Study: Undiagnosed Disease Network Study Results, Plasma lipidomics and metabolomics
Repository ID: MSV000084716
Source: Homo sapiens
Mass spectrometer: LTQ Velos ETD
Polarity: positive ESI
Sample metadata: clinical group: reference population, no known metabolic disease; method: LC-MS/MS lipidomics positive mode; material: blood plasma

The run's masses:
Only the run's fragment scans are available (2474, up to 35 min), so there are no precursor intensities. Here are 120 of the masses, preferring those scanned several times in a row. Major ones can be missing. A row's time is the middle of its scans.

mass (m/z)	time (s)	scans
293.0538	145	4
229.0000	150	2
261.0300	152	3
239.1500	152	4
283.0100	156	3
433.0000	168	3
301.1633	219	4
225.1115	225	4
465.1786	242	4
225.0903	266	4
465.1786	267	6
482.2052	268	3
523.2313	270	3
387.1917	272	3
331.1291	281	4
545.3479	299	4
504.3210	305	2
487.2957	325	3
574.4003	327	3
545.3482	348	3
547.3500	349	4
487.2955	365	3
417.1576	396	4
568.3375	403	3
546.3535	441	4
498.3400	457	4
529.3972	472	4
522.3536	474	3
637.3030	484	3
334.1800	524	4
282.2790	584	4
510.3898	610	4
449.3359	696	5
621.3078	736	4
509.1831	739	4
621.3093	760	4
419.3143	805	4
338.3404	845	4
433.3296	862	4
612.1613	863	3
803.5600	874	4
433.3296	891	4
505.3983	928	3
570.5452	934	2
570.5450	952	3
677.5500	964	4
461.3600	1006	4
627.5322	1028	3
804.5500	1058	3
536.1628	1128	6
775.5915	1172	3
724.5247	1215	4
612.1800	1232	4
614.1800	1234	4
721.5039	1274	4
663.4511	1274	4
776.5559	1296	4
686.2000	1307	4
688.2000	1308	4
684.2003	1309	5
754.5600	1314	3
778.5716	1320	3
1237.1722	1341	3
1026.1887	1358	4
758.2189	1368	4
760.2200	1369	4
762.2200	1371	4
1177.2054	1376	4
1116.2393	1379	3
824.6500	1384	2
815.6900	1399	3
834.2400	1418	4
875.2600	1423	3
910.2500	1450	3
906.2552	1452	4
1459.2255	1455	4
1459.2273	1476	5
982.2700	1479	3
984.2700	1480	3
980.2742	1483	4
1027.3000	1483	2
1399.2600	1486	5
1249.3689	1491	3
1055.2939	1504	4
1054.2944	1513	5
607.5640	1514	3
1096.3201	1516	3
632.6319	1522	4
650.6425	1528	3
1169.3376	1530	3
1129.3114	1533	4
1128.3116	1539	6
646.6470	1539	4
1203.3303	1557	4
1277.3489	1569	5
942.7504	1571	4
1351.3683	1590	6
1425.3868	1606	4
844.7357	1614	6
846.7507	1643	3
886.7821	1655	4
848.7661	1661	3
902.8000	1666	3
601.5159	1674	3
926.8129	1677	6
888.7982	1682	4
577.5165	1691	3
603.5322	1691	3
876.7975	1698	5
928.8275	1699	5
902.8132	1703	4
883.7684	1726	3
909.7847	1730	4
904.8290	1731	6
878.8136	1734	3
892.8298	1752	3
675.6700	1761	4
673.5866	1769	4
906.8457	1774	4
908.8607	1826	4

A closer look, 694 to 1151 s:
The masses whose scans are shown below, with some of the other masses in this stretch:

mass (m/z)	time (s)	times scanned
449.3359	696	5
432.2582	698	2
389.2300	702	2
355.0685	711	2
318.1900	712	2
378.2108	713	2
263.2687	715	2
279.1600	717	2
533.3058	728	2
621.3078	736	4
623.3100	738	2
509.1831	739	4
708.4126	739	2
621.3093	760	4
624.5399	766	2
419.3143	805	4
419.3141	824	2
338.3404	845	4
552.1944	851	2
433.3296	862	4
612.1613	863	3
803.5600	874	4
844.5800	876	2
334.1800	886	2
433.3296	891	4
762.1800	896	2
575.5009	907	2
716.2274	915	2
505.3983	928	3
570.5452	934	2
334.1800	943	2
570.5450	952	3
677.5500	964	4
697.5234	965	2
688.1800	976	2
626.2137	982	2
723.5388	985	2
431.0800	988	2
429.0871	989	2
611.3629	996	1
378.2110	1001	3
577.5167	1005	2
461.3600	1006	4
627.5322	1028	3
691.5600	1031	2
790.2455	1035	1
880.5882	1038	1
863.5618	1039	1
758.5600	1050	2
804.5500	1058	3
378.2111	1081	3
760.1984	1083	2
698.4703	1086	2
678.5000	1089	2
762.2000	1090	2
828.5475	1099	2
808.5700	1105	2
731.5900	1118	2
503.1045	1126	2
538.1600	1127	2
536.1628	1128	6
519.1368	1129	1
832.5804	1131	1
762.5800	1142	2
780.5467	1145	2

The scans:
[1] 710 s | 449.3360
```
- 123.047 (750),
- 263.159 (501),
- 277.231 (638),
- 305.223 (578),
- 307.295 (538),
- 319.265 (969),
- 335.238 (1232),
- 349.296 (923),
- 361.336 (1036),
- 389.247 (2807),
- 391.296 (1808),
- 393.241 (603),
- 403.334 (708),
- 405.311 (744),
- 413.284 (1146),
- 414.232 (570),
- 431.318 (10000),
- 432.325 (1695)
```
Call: Ion formula probably C26H45N2O4+.

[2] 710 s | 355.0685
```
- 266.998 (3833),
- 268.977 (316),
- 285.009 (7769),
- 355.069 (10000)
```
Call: Reads as siloxane background ion.

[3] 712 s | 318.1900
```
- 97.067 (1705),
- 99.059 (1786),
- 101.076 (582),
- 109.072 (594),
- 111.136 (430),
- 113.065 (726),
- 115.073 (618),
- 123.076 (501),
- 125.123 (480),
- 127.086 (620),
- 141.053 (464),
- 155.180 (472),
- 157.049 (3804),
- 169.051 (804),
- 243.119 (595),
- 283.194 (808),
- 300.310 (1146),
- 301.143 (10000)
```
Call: Composition C15H28NO6+; not identified further. A better scan would help confirm this. Much of the strong signal is not assigned to this ion.

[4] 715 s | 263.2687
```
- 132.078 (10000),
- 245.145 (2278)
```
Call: Ion formula probably C14H35N2O2+. A better scan would help confirm this. Much of the strong signal is not assigned to this ion.

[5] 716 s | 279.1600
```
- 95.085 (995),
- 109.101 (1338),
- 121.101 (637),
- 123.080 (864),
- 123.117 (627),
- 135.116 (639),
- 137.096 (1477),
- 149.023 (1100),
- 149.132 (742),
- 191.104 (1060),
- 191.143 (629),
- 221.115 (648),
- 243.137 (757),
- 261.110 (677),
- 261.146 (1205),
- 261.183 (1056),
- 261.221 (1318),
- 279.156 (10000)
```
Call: Low-mass fragments fit 149.132 C11H17+, 137.096 C9H13O+, 135.116 C10H15+, 123.117 C9H15+, 123.080 C8H11O+, 121.101 C9H13+, 109.101 C8H13+, 95.085 C7H11+. Formula: undetermined. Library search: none.

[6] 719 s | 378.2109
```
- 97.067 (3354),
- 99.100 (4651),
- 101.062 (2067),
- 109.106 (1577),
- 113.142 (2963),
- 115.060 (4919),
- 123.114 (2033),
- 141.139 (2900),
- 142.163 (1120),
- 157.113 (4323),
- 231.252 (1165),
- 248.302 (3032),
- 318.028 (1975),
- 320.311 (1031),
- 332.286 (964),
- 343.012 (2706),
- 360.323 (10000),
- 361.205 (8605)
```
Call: Low-mass fragments fit 141.139 C8H17N2+. Formula: undetermined. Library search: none.

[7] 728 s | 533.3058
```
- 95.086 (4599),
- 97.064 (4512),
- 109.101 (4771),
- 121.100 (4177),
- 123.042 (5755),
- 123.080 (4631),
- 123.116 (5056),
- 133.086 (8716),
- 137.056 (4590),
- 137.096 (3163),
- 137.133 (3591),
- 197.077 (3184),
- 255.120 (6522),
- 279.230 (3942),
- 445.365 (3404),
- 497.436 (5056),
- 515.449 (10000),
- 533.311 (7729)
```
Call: Ion formula probably C28H46NaO8+.
Peaks:
95.086 C7H11+
97.064 C6H9O+
109.101 C8H13+
121.100 C9H13+
123.042 C5H8NaO2+
123.080 C8H11O+
123.116 C9H15+
137.096 C9H13O+
137.133 C10H17+
197.077 C8H14NaO4+
255.120 C11H20NaO5+
533.311 C28H46NaO8+ (precursor)

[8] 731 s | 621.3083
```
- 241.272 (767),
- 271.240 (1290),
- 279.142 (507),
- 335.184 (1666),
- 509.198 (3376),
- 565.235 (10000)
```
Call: Composition C33H51O7P2+; not identified further. A better scan would help confirm this. Much of the strong signal is not assigned to this ion.

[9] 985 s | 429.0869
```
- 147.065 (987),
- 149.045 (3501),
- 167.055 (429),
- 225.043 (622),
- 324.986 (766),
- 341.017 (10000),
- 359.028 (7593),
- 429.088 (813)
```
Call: Reads as siloxane background ion.

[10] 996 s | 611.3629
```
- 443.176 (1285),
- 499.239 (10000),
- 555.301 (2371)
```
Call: Ion formula probably C40H52O3P+. Likely class: Benzene and substituted derivatives.
Ranked candidates for C40H51O3P [M+H]+:
CC(C)(C)c1ccc(OP(Oc2ccc(-c3ccccc3)cc2)Oc2ccc(C(C)(C)C)cc2C(C)(C)C)c(C(C)(C)C)c1 (in silico): 10%
not listed: 90%
Peaks:
443.176 C28H28O3P+
499.239 C32H36O3P+
555.301 C36H44O3P+

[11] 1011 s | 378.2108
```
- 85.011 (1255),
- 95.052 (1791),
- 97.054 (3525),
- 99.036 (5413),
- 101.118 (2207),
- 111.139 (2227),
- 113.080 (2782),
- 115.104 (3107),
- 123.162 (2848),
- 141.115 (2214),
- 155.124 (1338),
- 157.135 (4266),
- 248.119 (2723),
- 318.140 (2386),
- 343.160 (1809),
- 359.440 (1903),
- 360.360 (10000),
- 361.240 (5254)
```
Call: Formula: undetermined. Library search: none.

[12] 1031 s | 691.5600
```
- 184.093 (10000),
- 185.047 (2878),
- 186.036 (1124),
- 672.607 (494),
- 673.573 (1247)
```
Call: Reads as inorganic or metal-containing ion. A better scan would help confirm this.

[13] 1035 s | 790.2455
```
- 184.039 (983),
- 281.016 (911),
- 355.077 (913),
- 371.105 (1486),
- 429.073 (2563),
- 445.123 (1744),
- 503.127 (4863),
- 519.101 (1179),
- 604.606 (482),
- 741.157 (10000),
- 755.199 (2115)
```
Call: Reads as siloxane background ion. A better scan would help confirm this.

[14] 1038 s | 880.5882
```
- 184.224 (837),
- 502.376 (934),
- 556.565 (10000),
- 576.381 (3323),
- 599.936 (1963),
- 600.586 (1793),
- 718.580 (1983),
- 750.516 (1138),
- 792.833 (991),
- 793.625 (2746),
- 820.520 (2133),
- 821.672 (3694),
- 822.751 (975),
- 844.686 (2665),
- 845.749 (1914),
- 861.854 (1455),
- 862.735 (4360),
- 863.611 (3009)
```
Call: Ion formula probably C45H87NO13P+. A better scan would help confirm this.

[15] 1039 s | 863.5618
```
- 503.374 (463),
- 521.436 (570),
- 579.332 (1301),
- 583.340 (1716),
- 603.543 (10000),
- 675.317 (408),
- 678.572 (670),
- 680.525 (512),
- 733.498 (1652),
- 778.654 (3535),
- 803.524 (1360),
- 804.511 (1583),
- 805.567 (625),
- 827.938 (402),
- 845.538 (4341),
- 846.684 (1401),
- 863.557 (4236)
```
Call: Ion formula probably C45H84O13P+. A better scan would help confirm this.

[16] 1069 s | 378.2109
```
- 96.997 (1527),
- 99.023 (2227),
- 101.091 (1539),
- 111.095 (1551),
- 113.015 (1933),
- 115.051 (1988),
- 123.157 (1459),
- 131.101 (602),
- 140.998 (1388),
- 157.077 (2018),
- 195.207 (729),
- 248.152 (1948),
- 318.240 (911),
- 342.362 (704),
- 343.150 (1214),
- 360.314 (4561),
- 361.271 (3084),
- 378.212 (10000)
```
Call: Ion formula probably C17H32NO8+. A better scan would help confirm this.

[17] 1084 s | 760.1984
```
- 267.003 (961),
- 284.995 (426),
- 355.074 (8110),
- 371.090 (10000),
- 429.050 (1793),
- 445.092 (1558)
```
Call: Reads as siloxane background ion. A better scan would help confirm this.

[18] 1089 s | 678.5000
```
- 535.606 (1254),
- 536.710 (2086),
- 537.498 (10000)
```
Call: Reads as inorganic or metal-containing ion. A better scan would help confirm this.

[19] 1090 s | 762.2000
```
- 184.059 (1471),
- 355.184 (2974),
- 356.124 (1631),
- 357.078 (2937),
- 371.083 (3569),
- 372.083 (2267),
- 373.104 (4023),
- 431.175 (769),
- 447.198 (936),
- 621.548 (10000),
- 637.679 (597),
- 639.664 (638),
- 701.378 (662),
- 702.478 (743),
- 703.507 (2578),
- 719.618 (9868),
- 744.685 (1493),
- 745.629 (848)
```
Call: Reads as siloxane background ion. A better scan would help confirm this.

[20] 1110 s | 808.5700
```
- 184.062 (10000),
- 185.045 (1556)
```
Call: Ion formula probably C46H81NO8P+. The selected precursor is its M+2 isotope peak.

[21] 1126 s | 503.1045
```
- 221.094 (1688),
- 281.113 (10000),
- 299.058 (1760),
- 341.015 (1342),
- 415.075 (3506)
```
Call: Reads as siloxane background ion. A better scan would help confirm this.

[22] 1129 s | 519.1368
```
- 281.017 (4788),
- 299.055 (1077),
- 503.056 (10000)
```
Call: Reads as siloxane background ion. A better scan would help confirm this.

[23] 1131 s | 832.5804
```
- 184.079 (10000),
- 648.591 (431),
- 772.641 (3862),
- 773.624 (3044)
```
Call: Ion formula probably C48H83NO8P+. A better scan would help confirm this. Much of the strong signal is not assigned to this ion.

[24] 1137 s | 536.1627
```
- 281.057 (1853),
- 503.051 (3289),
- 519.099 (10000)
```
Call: Reads as siloxane background ion. A better scan would help confirm this.

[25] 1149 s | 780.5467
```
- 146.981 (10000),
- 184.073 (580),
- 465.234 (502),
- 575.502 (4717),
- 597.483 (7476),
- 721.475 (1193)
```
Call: Ion C42H80NNaO8P+, likely [M+Na]+ of C42H80NO8P; structure open.
Peaks:
146.981 C2H5NaO4P+
575.502 C37H67O4+
721.475 C39H71NaO8P+

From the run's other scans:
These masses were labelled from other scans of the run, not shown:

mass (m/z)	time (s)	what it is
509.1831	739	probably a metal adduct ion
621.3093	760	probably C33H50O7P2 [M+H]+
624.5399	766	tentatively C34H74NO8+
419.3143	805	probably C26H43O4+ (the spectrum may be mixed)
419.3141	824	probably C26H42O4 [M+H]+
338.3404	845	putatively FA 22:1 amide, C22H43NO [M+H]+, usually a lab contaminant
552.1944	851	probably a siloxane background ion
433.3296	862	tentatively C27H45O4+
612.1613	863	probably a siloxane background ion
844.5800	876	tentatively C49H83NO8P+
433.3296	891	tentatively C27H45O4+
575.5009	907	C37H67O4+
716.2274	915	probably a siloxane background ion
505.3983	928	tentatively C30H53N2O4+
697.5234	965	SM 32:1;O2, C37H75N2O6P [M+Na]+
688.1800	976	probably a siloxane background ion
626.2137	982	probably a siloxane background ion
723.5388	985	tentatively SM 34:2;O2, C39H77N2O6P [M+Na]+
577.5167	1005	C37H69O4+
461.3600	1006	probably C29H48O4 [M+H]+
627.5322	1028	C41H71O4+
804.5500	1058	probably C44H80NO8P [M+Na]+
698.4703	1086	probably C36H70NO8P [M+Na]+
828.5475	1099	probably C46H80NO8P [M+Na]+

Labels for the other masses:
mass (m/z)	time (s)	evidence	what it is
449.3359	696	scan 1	tentatively C26H45N2O4+
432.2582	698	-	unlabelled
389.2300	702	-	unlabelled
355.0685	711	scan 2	probably a siloxane background ion
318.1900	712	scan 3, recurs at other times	probably C15H28NO6+ (the spectrum may be mixed) (perhaps background, or a peak's tail)
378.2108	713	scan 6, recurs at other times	unlabelled (perhaps background, or a peak's tail)
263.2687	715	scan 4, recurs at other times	tentatively C14H35N2O2+ (the spectrum may be mixed) (perhaps background, or a peak's tail)
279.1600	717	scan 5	unlabelled
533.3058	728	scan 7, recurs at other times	tentatively C28H46NaO8+ (perhaps background, or a peak's tail)
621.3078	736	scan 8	probably C33H51O7P2+ (the spectrum may be mixed)
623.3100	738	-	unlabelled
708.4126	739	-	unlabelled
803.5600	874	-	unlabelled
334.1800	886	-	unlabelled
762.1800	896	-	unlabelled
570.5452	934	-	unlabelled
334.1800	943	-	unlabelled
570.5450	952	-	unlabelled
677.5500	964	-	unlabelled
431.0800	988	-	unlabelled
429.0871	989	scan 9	probably a siloxane background ion
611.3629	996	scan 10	tentatively C40H52O3P+
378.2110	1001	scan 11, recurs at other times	unlabelled (perhaps background, or a peak's tail)
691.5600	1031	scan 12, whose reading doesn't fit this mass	unlabelled
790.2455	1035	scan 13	probably a siloxane background ion
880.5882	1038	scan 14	tentatively C45H87NO13P+
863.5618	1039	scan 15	tentatively C45H84O13P+
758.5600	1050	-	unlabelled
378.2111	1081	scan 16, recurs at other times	tentatively C17H32NO8+ (perhaps background, or a peak's tail)
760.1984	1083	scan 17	probably a siloxane background ion
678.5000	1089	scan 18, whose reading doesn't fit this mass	unlabelled
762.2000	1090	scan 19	probably a siloxane background ion
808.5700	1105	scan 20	perhaps an isotope peak of C46H81NO8P+
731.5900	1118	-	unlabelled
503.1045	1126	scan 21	probably a siloxane background ion
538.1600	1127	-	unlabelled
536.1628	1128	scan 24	probably a siloxane background ion
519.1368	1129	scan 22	probably a siloxane background ion
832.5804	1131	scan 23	tentatively C48H83NO8P+ (the spectrum may be mixed)
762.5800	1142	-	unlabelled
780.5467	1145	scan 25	probably C42H80NO8P [M+Na]+